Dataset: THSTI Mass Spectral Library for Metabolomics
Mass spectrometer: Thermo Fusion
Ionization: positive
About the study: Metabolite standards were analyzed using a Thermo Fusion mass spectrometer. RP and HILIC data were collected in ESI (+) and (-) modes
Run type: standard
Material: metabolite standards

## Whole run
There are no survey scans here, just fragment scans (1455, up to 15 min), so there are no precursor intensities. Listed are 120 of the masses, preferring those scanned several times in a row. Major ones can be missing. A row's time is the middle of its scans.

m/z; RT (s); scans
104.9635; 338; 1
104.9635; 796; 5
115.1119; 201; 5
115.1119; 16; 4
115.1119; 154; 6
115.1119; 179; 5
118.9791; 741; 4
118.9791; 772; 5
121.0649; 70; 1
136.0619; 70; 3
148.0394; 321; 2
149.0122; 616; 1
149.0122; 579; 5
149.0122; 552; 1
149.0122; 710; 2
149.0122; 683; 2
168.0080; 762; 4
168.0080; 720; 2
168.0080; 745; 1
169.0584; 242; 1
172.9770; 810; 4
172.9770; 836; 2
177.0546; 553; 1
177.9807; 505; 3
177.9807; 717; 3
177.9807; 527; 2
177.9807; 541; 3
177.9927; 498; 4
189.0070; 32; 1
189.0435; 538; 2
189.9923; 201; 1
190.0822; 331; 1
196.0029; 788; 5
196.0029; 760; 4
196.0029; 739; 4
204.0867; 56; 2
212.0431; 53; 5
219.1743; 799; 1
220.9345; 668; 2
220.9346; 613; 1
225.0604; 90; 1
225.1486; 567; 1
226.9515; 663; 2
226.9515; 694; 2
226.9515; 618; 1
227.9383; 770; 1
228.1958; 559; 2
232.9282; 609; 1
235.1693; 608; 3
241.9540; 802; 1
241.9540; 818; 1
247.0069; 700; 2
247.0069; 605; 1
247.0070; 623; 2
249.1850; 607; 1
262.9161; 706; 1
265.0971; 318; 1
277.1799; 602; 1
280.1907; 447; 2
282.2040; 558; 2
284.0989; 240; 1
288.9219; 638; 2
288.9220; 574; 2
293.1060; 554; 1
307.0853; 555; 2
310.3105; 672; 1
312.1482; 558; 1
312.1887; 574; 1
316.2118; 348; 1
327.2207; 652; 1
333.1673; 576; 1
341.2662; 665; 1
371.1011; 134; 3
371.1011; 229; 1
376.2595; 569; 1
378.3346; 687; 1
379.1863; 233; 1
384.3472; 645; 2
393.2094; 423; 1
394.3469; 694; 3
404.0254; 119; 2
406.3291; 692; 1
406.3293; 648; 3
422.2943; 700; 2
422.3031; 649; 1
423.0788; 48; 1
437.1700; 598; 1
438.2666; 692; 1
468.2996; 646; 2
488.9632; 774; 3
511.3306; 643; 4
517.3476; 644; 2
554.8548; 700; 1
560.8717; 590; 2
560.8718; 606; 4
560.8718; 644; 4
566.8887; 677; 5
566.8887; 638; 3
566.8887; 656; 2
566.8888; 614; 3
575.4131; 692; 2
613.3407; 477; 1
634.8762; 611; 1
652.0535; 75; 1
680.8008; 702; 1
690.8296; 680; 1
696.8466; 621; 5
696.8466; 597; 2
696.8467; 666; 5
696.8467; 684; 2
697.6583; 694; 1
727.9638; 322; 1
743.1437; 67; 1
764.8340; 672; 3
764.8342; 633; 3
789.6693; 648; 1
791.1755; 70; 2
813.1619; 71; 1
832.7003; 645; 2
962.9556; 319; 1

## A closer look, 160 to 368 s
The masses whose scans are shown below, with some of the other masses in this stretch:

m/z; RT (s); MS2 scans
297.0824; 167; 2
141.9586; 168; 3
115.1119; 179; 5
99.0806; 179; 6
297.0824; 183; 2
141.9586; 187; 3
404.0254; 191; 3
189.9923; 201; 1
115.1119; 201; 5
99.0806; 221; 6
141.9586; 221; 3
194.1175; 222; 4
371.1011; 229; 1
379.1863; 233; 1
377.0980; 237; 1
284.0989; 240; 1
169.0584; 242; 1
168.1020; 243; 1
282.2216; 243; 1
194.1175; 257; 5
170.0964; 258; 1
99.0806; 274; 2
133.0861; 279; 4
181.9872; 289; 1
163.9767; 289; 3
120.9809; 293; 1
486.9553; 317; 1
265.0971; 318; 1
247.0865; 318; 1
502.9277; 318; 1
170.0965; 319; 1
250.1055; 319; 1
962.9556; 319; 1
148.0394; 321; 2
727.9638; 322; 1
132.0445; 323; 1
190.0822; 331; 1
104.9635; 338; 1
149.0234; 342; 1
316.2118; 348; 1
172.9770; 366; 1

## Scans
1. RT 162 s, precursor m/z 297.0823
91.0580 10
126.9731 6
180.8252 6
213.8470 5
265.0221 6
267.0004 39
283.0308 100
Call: Probably not a sample metabolite as such: iron adduct ion, FeC10H25O4S+. Confidence 0.68.

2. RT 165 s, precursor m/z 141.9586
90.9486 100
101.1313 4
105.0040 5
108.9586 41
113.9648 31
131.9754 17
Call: Reads as inorganic or metal-containing ion. Confidence 0.80.

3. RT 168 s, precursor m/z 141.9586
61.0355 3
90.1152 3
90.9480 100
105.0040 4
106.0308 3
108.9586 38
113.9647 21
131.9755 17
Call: Reads as inorganic or metal-containing ion. Confidence 0.80.

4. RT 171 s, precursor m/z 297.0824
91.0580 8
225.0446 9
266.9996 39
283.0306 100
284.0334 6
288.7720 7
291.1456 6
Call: Probably not a sample metabolite as such: iron adduct ion, FeC10H25O4S+. Confidence 0.68.

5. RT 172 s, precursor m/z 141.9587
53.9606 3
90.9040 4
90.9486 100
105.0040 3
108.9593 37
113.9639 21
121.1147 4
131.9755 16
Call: Reads as inorganic or metal-containing ion. Confidence 0.80.

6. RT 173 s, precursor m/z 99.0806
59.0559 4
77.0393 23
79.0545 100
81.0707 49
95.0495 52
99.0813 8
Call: Likely formula C6H10O ([M+H]+, ion C6H11O+).

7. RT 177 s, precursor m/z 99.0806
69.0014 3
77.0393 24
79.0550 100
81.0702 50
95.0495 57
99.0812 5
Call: Likely formula C6H10O ([M+H]+, ion C6H11O+).

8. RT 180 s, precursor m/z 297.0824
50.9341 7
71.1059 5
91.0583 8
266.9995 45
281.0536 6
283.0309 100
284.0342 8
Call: Probably not a sample metabolite as such: iron adduct ion, FeC10H25O4S+. Confidence 0.68.

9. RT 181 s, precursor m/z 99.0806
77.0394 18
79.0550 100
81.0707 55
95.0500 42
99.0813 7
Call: Likely formula C6H10O ([M+H]+, ion C6H11O+).

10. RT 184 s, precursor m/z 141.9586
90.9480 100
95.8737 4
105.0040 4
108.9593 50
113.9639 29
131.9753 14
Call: Reads as inorganic or metal-containing ion. Confidence 0.80.

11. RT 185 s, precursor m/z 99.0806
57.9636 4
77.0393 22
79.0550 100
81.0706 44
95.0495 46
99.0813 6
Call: Likely formula C6H10O ([M+H]+, ion C6H11O+).

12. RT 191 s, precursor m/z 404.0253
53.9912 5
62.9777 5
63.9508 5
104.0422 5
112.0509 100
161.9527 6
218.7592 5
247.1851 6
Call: Tentatively Cytidine 5'-diphosphate, N=c1ccn(C2OC(COP(=O)(O)OP(=O)(O)O)C(O)C2O)c(O)n1 (C9H15N3O11P2, [M+H]+). Confidence 0.61.
Possible structures for C9H15N3O11P2 [M+H]+ (probability):
Cytidine 5'-diphosphate, N=c1ccn(C2OC(COP(=O)(O)OP(=O)(O)O)C(O)C2O)c(O)n1 0.61
Nc1ccn(C2OC(C(O)P(=O)(O)O)C(OP(=O)(O)O)C2O)c(=O)n1 0.04
not listed 0.35
Assigned peaks:
112.0509: C4H6N3O+

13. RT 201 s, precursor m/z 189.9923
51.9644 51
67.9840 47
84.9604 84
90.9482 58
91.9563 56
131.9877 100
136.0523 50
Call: Reads as inorganic or metal-containing ion. Confidence 0.80.

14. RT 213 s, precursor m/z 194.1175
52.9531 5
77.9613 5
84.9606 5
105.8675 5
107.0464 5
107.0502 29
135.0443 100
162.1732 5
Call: The ion is C11H16NO2+. This scan alone may not settle the call. Confidence 0.97.
Assigned peaks:
107.0502: C7H7O+ (loss of C4H9NO)
135.0443: C8H7O2+ (loss of C3H9N)

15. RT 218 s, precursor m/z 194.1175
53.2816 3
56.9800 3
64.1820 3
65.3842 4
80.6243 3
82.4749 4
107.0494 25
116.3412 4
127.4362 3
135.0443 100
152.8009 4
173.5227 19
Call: The ion is C11H16NO2+. Confidence 0.99.
Assigned peaks:
107.0494: C7H7O+ (loss of C4H9NO)
135.0443: C8H7O2+ (loss of C3H9N)

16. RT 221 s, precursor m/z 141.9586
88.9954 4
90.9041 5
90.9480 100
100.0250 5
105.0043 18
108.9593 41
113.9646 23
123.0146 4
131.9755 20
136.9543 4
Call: Reads as inorganic or metal-containing ion. Confidence 0.80.

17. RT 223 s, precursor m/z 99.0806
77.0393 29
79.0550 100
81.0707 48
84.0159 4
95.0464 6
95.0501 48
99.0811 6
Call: Likely formula C6H10O ([M+H]+, ion C6H11O+).

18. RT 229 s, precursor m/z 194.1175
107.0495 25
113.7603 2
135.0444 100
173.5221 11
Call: The ion is C11H16NO2+. Confidence 0.99.
Assigned peaks:
107.0495: C7H7O+ (loss of C4H9NO)
135.0444: C8H7O2+ (loss of C3H9N)

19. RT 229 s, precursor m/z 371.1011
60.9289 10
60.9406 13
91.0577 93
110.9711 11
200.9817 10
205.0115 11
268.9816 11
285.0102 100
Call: Reads as siloxane background ion. Confidence 0.95.

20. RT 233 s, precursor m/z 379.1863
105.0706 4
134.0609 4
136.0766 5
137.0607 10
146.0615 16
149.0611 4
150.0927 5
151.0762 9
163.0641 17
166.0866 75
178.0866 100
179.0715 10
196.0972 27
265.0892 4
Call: The ion is C19H27N2O6+. Confidence 0.90.
Assigned peaks:
105.0706: C8H9+
134.0609: C8H8NO+
136.0766: C8H10NO+
137.0607: C8H9O2+
151.0762: C9H11O2+
166.0866: C9H12NO2+
178.0866: C10H12NO2+
196.0972: C10H14NO3+

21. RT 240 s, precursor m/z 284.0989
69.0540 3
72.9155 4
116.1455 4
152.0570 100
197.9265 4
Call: Likely formula C10H13N5O5 ([M+H]+, ion C10H14N5O5+). Confidence 0.84.
Possible structures for C10H13N5O5 [M+H]+ (probability):
Guanosine, Nc1nc2c(ncn2C2OC(CO)C(O)C2O)c(=O)[nH]1 0.37
Crotonoside, Nc1nc(O)nc2c1ncn2C1OC(CO)C(O)C1O 0.05
not listed 0.58
Assigned peaks:
152.0570: C5H6N5O+

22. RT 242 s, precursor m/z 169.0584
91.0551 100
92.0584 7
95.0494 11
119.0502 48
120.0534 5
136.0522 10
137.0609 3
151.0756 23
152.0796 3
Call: Formula: undetermined. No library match.

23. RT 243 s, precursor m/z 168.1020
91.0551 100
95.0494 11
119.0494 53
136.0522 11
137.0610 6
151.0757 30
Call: 3-methoxytyramine, C9H13NO2, [M+H]+, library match (level 2). SMILES COc1cc(CCN)ccc1O. Compound class: Phenols.
Assigned peaks:
91.0551: C7H7+ benzyl/tropylium
95.0494: C6H7O+ (loss of C3H7NO)
119.0494: C8H7O+
136.0522: C8H8O2+•
151.0757: C9H11O2+ (loss of NH3)

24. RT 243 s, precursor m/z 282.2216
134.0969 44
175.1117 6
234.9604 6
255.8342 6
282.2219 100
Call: Likely formula C20H27N ([M+H]+, ion C20H28N+). Confidence 0.88. Likely class: Benzene and substituted derivatives.
Assigned peaks:
134.0969: C9H12N+
282.2219: C20H28N+ precursor

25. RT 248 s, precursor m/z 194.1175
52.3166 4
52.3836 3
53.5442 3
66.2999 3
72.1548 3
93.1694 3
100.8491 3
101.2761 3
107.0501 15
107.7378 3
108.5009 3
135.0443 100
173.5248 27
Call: The ion is C11H16NO2+. Confidence 0.99.
Assigned peaks:
107.0501: C7H7O+ (loss of C4H9NO)
135.0443: C8H7O2+ (loss of C3H9N)

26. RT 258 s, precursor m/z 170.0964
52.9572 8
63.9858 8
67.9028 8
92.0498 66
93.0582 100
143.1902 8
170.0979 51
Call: The ion is C12H12N+. This scan alone may not settle the call. Confidence 0.98.
Assigned peaks:
92.0498: C6H6N+ (loss of C6H6)
93.0582: C6H7N+•
170.0979: C12H12N+ precursor

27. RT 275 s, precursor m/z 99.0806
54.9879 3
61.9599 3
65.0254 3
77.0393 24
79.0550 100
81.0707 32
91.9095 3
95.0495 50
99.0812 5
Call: Likely formula C6H10O ([M+H]+, ion C6H11O+).

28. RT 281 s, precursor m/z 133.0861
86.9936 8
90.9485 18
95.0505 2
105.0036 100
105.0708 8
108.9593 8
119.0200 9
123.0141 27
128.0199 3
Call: Ion formula probably C6H13O3+. Much of the strong signal is not assigned to this ion.

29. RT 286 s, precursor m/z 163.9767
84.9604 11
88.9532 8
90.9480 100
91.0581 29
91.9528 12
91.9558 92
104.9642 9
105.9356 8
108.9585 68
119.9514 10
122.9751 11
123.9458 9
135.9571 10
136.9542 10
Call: Reads as inorganic or metal-containing ion. Confidence 0.80.

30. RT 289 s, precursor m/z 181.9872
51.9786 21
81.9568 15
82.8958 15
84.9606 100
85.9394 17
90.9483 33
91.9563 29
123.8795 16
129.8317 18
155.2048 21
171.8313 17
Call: Reads as inorganic or metal-containing ion. Confidence 0.65.

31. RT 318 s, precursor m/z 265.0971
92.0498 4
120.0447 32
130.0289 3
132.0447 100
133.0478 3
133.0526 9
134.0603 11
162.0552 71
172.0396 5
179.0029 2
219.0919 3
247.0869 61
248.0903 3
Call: Likely formula C16H12N2O2 ([M+H]+, ion C16H13N2O2+). Confidence 0.97.
Possible structures for C16H12N2O2 [M+H]+ (probability):
2-(3-oxo-1,2-dihydroindol-2-yl)-1,2-dihydroindol-3-one, O=C1c2ccccc2NC1C1Nc2ccccc2C1=O 0.11
1-(3-oxo-1,2-dihydroindol-2-yl)-2H-indol-3-one, O=C1CN(C2Nc3ccccc3C2=O)c2ccccc21 0.03
not listed 0.86
Assigned peaks:
120.0447: C7H6NO+
132.0447: C8H6NO+
134.0603: C8H8NO+
162.0552: C9H8NO2+
172.0396: C10H6NO2+ (loss of C6H7N)
247.0869: C16H11N2O+ (loss of H2O)

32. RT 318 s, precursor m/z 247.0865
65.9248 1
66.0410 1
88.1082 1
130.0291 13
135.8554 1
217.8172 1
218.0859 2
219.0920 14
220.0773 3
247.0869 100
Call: Appears at about the same time as scan 31, and the two masses fit one molecule, C16H12N2O2, as [M+H]+ there and [M+H-H2O]+ here. So this ion is probably C16H11N2O+.
Assigned peaks:
219.0920: C15H11N2+ (loss of CO)
247.0869: C16H11N2O+ precursor

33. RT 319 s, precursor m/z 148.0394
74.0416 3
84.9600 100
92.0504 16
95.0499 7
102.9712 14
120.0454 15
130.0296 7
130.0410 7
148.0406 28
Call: Likely formula C8H5NO2 ([M+H]+, ion C8H6NO2+). Much of the strong signal is not assigned to this ion.

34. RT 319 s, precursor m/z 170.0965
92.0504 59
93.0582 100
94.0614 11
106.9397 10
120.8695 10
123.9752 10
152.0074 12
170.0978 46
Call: The ion is C12H12N+. Confidence 0.98. Likely class: Benzene and substituted derivatives. This scan alone may not settle the call.
Assigned peaks:
92.0504: C6H6N+ (loss of C6H6)
93.0582: C6H7N+•
170.0978: C12H12N+ precursor

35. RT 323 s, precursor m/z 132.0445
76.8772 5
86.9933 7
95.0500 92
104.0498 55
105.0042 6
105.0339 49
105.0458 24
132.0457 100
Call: Likely formula C8H5NO ([M+H]+, ion C8H6NO+).

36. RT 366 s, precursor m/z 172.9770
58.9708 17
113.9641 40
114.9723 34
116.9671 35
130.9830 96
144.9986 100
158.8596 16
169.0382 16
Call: Reads as inorganic or metal-containing ion. Confidence 0.80.

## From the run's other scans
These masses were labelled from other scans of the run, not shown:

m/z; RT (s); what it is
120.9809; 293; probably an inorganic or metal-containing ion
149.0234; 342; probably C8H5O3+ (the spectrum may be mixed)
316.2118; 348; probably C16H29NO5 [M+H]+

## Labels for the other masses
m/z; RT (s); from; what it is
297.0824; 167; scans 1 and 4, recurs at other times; probably an iron adduct ion (perhaps background, or a peak's tail)
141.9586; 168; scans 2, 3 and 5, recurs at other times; probably an inorganic or metal-containing ion (perhaps background, or a peak's tail)
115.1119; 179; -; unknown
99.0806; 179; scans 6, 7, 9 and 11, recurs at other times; probably C6H10O [M+H]+ (perhaps background, or a peak's tail)
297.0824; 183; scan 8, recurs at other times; probably an iron adduct ion (perhaps background, or a peak's tail)
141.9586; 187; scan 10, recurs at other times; probably an inorganic or metal-containing ion (perhaps background, or a peak's tail)
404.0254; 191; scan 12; tentatively Cytidine 5'-diphosphate, C9H15N3O11P2 [M+H]+
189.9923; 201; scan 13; probably an inorganic or metal-containing ion
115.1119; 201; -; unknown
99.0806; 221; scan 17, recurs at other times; probably C6H10O [M+H]+ (perhaps background, or a peak's tail)
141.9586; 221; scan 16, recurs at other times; probably an inorganic or metal-containing ion (perhaps background, or a peak's tail)
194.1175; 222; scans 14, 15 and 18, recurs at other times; probably C11H16NO2+ (perhaps background, or a peak's tail)
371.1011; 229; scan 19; probably a siloxane background ion
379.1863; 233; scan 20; C19H27N2O6+
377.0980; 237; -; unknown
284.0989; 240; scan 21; probably C10H13N5O5 [M+H]+
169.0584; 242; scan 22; unknown
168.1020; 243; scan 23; putatively 3-methoxytyramine, C9H13NO2 [M+H]+
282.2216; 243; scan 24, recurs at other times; probably C20H27N [M+H]+ (perhaps background, or a peak's tail)
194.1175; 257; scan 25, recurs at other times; C11H16NO2+ (perhaps background, or a peak's tail)
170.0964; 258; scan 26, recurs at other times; probably C12H12N+ (perhaps background, or a peak's tail)
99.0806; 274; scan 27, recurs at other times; probably C6H10O [M+H]+ (perhaps background, or a peak's tail)
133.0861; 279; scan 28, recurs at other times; tentatively C6H13O3+ (the spectrum may be mixed) (perhaps background, or a peak's tail)
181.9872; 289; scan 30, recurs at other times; probably an inorganic or metal-containing ion (perhaps background, or a peak's tail)
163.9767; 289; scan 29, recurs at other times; probably an inorganic or metal-containing ion (perhaps background, or a peak's tail)
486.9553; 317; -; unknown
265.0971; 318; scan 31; probably C16H12N2O2 [M+H]+
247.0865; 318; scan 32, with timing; probably [M+H-H2O]+ of the molecule that gives 265.0971 (C16H12N2O2)
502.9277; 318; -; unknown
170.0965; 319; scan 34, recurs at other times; probably C12H12N+ (perhaps background, or a peak's tail)
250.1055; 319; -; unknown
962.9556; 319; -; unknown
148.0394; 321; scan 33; probably C8H5NO2 [M+H]+ (the spectrum may be mixed)
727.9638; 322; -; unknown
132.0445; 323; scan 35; probably C8H5NO [M+H]+
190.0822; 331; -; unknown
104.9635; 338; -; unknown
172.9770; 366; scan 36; probably an inorganic or metal-containing ion

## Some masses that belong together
- At 318 s, 2 masses probably come from one molecule, C16H12N2O2: 265.0971 [M+H]+ and 247.0865 [M+H-H2O]+.